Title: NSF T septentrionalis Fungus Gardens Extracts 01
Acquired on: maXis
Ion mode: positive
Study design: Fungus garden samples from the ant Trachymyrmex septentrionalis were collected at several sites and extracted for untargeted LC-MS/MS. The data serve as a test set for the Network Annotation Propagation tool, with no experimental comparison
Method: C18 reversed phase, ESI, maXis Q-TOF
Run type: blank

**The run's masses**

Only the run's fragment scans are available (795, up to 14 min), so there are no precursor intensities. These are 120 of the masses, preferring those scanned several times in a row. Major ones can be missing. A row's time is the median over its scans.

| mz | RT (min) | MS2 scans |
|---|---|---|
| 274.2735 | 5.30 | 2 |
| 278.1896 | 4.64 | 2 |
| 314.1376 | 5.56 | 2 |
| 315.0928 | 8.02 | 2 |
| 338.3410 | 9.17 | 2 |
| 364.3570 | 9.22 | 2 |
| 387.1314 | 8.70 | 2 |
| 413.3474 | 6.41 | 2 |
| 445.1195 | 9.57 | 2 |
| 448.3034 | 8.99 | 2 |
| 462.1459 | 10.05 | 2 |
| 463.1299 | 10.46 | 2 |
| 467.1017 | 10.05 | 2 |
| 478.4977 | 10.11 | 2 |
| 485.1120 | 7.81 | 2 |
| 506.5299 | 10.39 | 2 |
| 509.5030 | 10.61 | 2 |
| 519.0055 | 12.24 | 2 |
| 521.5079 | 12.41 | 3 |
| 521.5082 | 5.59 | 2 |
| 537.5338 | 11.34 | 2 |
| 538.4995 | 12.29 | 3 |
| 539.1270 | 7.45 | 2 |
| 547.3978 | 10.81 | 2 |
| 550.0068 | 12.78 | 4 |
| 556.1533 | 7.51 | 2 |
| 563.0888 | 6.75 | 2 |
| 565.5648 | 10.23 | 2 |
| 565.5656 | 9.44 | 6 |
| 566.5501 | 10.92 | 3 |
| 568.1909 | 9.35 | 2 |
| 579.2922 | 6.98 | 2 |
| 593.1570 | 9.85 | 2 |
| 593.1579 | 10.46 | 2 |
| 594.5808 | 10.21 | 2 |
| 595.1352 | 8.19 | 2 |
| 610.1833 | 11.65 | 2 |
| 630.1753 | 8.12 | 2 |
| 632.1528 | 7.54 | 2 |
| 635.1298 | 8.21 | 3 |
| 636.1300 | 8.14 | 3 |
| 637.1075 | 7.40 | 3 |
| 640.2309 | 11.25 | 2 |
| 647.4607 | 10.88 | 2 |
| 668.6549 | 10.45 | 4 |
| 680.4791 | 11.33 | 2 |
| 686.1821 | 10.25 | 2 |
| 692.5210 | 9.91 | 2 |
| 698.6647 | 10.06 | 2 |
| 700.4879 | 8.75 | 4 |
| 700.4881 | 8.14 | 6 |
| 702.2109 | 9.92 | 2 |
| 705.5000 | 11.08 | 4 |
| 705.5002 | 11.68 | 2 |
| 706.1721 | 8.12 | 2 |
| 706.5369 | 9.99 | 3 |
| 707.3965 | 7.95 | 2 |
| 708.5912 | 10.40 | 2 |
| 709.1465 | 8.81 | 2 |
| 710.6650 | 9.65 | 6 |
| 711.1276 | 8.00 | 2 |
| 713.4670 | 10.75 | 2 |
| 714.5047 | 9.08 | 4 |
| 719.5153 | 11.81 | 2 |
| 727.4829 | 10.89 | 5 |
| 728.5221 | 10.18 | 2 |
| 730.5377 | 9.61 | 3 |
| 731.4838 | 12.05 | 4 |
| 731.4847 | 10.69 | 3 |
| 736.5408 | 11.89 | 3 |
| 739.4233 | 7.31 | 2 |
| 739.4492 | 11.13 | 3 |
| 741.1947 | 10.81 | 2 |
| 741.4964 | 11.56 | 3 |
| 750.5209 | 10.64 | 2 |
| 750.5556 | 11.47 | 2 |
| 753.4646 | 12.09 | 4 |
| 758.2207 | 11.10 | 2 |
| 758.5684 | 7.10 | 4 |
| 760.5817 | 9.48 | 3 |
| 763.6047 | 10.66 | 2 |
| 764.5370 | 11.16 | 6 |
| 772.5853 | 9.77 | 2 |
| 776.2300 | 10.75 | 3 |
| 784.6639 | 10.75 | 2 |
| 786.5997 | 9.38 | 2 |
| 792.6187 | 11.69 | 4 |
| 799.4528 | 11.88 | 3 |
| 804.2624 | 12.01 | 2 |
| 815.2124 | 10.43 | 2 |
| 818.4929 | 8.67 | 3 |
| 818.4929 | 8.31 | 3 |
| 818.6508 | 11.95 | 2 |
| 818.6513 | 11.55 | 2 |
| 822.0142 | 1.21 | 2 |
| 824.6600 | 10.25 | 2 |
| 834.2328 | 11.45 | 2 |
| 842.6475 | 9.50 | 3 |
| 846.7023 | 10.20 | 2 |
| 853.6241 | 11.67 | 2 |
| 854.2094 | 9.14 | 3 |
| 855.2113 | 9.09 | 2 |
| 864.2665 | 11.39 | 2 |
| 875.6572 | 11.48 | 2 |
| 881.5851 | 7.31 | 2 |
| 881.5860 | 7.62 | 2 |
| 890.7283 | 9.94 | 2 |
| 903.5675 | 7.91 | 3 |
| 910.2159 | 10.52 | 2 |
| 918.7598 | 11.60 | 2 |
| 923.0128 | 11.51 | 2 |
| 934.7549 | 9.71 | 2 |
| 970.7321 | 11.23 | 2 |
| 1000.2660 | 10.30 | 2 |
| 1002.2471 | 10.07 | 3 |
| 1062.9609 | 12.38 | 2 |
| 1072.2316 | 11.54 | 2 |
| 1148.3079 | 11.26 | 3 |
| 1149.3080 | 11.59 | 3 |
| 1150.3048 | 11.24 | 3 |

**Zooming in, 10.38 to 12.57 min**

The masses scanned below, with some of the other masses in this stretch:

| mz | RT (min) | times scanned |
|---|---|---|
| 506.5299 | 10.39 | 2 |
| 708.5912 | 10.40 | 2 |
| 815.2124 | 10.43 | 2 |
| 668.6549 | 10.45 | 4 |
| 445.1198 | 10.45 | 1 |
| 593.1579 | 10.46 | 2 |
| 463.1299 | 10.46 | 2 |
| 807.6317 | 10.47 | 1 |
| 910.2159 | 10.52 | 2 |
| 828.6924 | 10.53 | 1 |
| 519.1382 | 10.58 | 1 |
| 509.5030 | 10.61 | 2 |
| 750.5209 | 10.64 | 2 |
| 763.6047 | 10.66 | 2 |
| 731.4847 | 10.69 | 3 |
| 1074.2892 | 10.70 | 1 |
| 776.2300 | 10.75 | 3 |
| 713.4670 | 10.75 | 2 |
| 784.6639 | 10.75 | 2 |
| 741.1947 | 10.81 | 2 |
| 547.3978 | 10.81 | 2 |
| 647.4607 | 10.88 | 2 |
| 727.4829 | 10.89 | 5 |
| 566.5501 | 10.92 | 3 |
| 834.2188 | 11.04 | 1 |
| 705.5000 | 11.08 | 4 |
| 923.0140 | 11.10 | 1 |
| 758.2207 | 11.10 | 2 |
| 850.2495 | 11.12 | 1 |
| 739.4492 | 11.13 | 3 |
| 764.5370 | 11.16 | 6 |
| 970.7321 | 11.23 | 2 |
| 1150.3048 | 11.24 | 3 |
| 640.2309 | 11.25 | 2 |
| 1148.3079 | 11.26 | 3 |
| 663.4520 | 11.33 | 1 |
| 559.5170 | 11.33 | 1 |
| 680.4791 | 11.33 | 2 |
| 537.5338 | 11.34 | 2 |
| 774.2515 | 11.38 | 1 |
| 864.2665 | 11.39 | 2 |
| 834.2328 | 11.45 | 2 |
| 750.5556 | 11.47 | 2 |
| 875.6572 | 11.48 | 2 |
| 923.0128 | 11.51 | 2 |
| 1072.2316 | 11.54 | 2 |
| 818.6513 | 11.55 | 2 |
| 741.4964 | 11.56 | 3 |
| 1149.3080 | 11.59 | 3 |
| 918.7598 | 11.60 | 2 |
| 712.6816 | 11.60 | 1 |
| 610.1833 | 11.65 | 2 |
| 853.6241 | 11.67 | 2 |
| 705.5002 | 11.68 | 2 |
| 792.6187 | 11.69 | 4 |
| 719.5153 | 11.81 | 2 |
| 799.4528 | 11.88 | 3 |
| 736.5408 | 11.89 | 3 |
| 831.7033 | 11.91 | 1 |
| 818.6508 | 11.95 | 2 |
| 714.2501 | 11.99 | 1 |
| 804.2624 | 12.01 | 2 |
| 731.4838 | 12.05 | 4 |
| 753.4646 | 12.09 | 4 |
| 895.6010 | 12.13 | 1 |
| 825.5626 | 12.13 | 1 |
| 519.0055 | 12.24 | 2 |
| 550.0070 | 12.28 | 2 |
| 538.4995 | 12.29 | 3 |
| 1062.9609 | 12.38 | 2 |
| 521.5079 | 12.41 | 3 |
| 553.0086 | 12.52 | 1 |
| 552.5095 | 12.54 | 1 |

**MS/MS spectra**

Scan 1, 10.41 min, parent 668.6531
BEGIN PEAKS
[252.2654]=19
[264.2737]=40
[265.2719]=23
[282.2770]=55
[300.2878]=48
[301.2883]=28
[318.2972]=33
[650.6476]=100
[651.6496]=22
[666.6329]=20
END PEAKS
Best ion formula, uncertain: C42H86NO4+.

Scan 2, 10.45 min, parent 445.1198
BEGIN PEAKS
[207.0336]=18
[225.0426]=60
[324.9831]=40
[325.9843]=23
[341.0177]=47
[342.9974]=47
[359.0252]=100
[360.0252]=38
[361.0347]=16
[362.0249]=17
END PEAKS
Reads as siloxane background ion.

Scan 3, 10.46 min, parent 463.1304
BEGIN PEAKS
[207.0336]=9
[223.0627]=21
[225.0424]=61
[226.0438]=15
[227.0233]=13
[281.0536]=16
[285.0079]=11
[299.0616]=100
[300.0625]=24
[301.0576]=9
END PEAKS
Formula: undetermined. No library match.

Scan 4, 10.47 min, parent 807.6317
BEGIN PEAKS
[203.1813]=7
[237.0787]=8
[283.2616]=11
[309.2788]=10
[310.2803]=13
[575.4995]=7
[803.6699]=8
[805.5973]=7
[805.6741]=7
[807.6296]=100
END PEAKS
Best ion formula, uncertain: C46H88NaO9+. This ion alone may not settle the call.

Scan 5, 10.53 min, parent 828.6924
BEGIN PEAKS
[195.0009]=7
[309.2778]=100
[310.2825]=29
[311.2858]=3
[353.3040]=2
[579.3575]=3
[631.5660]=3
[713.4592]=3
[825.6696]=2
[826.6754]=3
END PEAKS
Tentatively CCCCCCCCC=CCCCCCCCC(=O)OCCOCCOCCOCCOCCOCCOC(=O)CCCCCCCC=CCCCCCCCC or a related isomer (C48H90O9, [M+NH4]+).
Annotated peaks:
  309.2778: C20H37O2+

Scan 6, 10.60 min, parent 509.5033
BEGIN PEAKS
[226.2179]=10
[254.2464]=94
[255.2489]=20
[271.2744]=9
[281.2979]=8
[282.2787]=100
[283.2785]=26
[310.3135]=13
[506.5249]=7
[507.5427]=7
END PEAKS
Tentatively N-[2-(tetradecanoylamino)ethyl]hexadecanamide, CCCCCCCCCCCCCCCC(=O)NCCNC(=O)CCCCCCCCCCCCC or a related isomer (C32H64N2O2, [M+H]+). This scan alone may not settle the call.
Annotated peaks:
  254.2464: C16H32NO+
  271.2744: C16H35N2O+
  282.2787: C18H36NO+

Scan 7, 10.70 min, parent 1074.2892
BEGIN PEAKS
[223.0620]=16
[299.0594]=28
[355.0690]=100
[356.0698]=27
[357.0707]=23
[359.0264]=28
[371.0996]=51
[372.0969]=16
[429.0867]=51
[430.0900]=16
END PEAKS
Reads as siloxane background ion.

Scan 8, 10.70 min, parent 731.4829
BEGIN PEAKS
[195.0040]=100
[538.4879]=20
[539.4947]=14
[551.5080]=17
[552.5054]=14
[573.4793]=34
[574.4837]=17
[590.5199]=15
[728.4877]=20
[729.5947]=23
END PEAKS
Best ion formula, uncertain: C37H73NaO10P+. This scan alone may not settle the call.

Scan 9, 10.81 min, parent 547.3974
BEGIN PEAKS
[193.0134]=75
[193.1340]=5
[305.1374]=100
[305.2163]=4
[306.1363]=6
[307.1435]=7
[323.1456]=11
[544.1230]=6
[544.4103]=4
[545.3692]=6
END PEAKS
Ion C33H55O6+, likely [M+H]+ of C33H54O6; structure open. This scan alone may not settle the call.
Annotated peaks:
  193.0134: C9H5O5+
  305.1374: C17H21O5+

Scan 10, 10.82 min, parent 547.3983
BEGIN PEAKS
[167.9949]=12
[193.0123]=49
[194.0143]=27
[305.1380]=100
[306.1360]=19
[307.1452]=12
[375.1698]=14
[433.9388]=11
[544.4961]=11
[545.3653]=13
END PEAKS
Ion C33H55O6+, likely [M+H]+ of C33H54O6; structure open.
Annotated peaks:
  193.0123: C9H5O5+
  305.1380: C17H21O5+

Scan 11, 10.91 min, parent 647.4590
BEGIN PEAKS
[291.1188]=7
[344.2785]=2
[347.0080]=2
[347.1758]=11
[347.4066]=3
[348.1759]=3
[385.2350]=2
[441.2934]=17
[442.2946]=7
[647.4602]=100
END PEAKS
Composition C42H64O3P+; not identified further. This scan alone may not settle the call.

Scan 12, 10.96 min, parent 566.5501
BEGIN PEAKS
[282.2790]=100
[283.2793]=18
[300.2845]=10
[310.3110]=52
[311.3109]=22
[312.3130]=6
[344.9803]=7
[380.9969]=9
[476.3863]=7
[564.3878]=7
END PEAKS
Tentatively the lipid Cer 36:1;O2 (C36H71NO3, [M+H]+). This scan alone may not settle the call.
Annotated peaks:
  282.2790: C18H36NO+
  310.3110: C20H40NO+

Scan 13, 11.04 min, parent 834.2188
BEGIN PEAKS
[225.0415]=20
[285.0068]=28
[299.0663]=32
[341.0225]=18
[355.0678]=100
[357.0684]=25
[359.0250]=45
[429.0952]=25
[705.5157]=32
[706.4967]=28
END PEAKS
Reads as siloxane background ion. This scan alone may not settle the call.

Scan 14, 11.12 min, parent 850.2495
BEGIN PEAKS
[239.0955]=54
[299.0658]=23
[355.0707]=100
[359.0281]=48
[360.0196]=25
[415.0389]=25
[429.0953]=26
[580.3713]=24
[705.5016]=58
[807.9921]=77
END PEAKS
Reads as siloxane background ion. This scan alone may not settle the call.

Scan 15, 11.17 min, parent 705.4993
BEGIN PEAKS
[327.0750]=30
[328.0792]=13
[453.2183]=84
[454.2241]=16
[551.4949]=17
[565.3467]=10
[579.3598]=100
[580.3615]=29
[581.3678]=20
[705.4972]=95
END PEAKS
Best ion formula, uncertain: C45H70O4P+.
Annotated peaks:
  453.2183: C27H34O4P+
  579.3598: C36H52O4P+
  705.4972: precursor
Chance of each structure for C45H69O4P [M+H]+:
  tris(4-nonylphenyl) phosphate, CCCCCCCCCc1ccc(OP(=O)(Oc2ccc(CCCCCCCCC)cc2)Oc2ccc(CCCCCCCCC)cc2)cc1, p=9%
  tris(2-nonylphenyl) phosphate, CCCCCCCCCc1ccccc1OP(=O)(Oc1ccccc1CCCCCCCCC)Oc1ccccc1CCCCCCCCC, p=4%
  none of these, p=87%

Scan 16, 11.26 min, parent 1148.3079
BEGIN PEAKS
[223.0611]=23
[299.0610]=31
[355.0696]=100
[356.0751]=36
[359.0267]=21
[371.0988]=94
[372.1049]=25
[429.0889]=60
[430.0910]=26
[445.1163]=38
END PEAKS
Reads as siloxane background ion.

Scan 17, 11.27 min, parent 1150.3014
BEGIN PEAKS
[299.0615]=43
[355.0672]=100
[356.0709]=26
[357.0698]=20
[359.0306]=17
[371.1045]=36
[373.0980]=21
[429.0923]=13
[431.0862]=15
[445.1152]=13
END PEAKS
Reads as siloxane background ion.

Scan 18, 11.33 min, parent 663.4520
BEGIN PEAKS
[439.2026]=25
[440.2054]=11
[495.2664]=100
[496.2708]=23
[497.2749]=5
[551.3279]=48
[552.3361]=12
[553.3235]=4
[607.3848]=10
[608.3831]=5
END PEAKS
Likely Tris(2,4-di-tert-butylphenyl)phosphate, CC(C)(C)c1ccc(OP(=O)(Oc2ccc(C(C)(C)C)cc2C(C)(C)C)Oc2ccc(C(C)(C)C)cc2C(C)(C)C)c(C(C)(C)C)c1 (C42H63O4P, [M+H]+).
Annotated peaks:
  439.2026: C26H32O4P+
  495.2664: C30H40O4P+
  551.3279: C34H48O4P+
  552.3361: C34H49O4P+•
Chance of each structure for C42H63O4P [M+H]+:
  Tris(2,4-di-tert-butylphenyl)phosphate, CC(C)(C)c1ccc(OP(=O)(Oc2ccc(C(C)(C)C)cc2C(C)(C)C)Oc2ccc(C(C)(C)C)cc2C(C)(C)C)c(C(C)(C)C)c1, p=82%
  none of these, p=18%

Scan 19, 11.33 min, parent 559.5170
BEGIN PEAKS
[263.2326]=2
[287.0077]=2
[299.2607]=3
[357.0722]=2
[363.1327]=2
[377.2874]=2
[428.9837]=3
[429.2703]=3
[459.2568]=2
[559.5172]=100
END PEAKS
Composition C34H68N2NaO2+; not identified further. This ion alone may not settle the call.

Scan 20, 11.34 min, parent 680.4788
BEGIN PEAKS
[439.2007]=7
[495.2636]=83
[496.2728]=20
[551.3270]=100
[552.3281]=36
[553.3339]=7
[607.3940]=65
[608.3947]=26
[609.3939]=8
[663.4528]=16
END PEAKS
Appears at about the same time as scan 18, and together they fit one molecule, C42H63O4P, as [M+H]+ there and [M+NH4]+ here. Likely Tris(2,4-di-tert-butylphenyl)phosphate, CC(C)(C)c1ccc(OP(=O)(Oc2ccc(C(C)(C)C)cc2C(C)(C)C)Oc2ccc(C(C)(C)C)cc2C(C)(C)C)c(C(C)(C)C)c1 (C42H63O4P, [M+NH4]+).
Annotated peaks:
  495.2636: C30H40O4P+
  496.2728: C30H41O4P+•
  551.3270: C34H48O4P+
  663.4528: C42H64O4P+ (loss of NH3)
Chance of each structure for C42H63O4P [M+NH4]+:
  Tris(2,4-di-tert-butylphenyl)phosphate, CC(C)(C)c1ccc(OP(=O)(Oc2ccc(C(C)(C)C)cc2C(C)(C)C)Oc2ccc(C(C)(C)C)cc2C(C)(C)C)c(C(C)(C)C)c1, p=80%
  none of these, p=20%

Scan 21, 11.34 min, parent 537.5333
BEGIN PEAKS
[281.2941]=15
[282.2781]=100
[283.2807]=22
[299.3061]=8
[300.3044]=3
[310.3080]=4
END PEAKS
Tentatively N-[2-(hexadecanoylamino)ethyl]hexadecanamide, CCCCCCCCCCCCCCCC(=O)NCCNC(=O)CCCCCCCCCCCCCCC or a related isomer (C34H68N2O2, [M+H]+). Likely class: Fatty Acyls.
Annotated peaks:
  281.2941: C18H37N2+
  282.2781: C18H36NO+
  299.3061: C18H39N2O+

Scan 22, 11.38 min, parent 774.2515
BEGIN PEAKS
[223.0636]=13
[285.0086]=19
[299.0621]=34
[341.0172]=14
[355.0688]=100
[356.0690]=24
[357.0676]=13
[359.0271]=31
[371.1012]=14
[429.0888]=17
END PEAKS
Reads as siloxane background ion.

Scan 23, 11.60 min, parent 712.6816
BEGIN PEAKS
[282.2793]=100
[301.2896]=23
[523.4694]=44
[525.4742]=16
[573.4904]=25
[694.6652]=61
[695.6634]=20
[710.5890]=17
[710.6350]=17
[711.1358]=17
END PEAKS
Ion C44H90NO5+, likely [M+H]+ of C44H89NO5; structure open. Some main peaks are unassigned, so the spectrum may be mixed.

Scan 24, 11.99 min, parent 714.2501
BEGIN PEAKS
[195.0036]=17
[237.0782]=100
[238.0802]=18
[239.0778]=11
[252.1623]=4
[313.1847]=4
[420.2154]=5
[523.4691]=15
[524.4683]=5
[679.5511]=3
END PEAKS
Formula candidates: C34H40N3O14+, score 0.10. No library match.

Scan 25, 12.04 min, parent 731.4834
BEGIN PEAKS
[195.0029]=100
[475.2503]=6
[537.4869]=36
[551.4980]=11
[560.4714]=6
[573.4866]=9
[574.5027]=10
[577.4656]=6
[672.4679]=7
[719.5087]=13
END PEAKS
Best ion formula, uncertain: C37H73NaO10P+.
Annotated peaks:
  195.0029: C3H9NaO6P+
  551.4980: C33H68NaO4+
  573.4866: C35H66NaO4+

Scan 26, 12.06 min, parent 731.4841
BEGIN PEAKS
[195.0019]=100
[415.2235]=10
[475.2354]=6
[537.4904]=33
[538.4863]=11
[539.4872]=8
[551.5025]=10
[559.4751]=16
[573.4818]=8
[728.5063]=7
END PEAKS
Ion C37H73NaO10P+, likely [M+Na]+ of C37H73O10P; structure open. Likely class: Glycerophospholipids.
Annotated peaks:
  195.0019: C3H9NaO6P+
  415.2235: C19H37NaO6P+

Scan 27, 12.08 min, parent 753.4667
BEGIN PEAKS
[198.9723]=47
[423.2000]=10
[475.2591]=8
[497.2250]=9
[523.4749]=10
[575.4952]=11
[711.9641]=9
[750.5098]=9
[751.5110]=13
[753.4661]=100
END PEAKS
Elutes with scan 26, and together they fit one molecule, C37H73O10P, as [M+Na]+ there and [M+2Na-H]+ here. From this scan alone: Best ion formula, uncertain: C39H71NaO10P+.

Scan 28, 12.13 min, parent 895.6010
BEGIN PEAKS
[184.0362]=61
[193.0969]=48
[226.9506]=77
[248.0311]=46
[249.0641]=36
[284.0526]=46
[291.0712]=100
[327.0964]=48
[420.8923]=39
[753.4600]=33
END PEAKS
Best ion formula, uncertain: C45H88N2O13P+. This ion alone may not settle the call.

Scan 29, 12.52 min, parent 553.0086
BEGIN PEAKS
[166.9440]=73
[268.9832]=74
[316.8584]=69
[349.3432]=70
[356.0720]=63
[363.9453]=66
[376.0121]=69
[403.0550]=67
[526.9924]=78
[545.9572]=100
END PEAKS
Reads as inorganic or metal-containing ion.

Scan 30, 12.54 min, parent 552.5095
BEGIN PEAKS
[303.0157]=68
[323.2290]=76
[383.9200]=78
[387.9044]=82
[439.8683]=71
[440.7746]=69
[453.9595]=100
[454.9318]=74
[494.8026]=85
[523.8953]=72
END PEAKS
Reads as inorganic or metal-containing ion.

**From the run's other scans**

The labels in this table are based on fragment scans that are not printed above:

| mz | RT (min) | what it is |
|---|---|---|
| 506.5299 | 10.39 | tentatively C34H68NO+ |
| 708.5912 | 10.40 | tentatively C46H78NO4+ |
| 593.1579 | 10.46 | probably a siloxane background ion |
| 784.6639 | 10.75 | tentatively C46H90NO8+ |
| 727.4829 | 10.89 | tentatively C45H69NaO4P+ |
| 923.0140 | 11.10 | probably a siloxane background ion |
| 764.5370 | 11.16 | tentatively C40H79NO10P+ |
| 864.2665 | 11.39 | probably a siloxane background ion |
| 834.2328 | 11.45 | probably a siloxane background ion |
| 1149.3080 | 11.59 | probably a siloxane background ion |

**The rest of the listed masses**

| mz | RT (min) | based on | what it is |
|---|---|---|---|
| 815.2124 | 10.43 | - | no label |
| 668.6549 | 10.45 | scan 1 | tentatively C42H86NO4+ |
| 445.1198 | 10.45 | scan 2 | probably a siloxane background ion |
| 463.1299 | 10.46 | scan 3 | no label |
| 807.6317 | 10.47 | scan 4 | tentatively C46H88NaO9+ |
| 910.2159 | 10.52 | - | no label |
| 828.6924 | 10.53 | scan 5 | tentatively CCCCCCCCC=CCCCCCCCC(=O)OCCOCCOCCOCCOCCOCCOC(=O)CCCCCCCC=CCCCCCCCC or an isomer, C48H90O9 [M+NH4]+, usually a lab contaminant |
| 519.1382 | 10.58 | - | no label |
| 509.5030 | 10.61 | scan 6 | tentatively N-[2-(tetradecanoylamino)ethyl]hexadecanamide or an isomer, C32H64N2O2 [M+H]+, usually a lab contaminant |
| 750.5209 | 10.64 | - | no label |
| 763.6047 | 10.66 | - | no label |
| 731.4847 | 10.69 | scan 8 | tentatively C37H73NaO10P+ |
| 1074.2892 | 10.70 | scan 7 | probably a siloxane background ion |
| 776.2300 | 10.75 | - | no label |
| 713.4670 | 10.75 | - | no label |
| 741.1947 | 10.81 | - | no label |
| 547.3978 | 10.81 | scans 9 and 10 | probably C33H54O6 [M+H]+ |
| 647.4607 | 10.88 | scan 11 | probably C42H64O3P+ |
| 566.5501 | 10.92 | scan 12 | tentatively Cer 36:1;O2, C36H71NO3 [M+H]+ |
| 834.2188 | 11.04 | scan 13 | probably a siloxane background ion |
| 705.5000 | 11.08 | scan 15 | tentatively C45H70O4P+ |
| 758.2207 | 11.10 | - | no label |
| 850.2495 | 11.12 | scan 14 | probably a siloxane background ion |
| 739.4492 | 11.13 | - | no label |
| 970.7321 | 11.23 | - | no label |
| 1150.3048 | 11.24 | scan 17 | probably a siloxane background ion |
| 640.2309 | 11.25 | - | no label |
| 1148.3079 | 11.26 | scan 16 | probably a siloxane background ion |
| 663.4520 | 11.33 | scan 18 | likely Tris(2,4-di-tert-butylphenyl)phosphate, C42H63O4P [M+H]+, usually a lab contaminant |
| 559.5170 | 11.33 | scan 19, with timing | probably [M+Na]+ of the molecule that gives 537.5338 (tentatively N-[2-(hexadecanoylamino)ethyl]hexadecanamide or an isomer), usually a lab contaminant |
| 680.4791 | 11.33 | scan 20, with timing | probably [M+NH4]+ of the molecule that gives 663.4520 (likely Tris(2,4-di-tert-butylphenyl)phosphate), usually a lab contaminant |
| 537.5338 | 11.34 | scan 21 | tentatively N-[2-(hexadecanoylamino)ethyl]hexadecanamide or an isomer, C34H68N2O2 [M+H]+, usually a lab contaminant |
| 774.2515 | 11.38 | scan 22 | probably a siloxane background ion |
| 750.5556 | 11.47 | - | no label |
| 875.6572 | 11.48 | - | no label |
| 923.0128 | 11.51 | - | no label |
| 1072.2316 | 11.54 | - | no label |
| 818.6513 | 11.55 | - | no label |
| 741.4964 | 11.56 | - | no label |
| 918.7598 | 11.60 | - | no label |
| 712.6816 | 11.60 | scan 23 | probably C44H89NO5 [M+H]+ (the spectrum may be mixed) |
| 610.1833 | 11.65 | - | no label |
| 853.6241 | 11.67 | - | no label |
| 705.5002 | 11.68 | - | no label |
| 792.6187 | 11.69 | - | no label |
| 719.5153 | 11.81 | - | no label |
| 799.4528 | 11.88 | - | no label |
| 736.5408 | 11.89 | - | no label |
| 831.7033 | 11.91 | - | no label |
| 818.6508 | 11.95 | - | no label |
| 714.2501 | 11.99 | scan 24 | no label |
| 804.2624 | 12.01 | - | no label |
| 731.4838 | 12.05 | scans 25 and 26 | probably C37H73O10P [M+Na]+ |
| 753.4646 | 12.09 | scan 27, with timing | tentatively C39H71NaO10P+, though it may just be [M+2Na-H]+ of the molecule that gives 731.4838 (C37H73O10P) |
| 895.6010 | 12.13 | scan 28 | tentatively C45H88N2O13P+ |
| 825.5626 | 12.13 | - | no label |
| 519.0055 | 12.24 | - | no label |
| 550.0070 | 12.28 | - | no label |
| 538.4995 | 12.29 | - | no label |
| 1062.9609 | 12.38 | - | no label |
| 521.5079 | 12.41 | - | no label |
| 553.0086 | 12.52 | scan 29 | probably an inorganic or metal-containing ion |
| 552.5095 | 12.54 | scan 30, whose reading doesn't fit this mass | no label |

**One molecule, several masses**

- At 11.33 min, 2 masses probably come from one molecule, likely Tris(2,4-di-tert-butylphenyl)phosphate (C42H63O4P), usually a lab contaminant: 663.4520 [M+H]+ and 680.4791 [M+NH4]+.
- At 11.34 min, 2 masses probably come from one molecule, tentatively N-[2-(hexadecanoylamino)ethyl]hexadecanamide or an isomer (C34H68N2O2), usually a lab contaminant: 537.5338 [M+H]+ and 559.5170 [M+Na]+.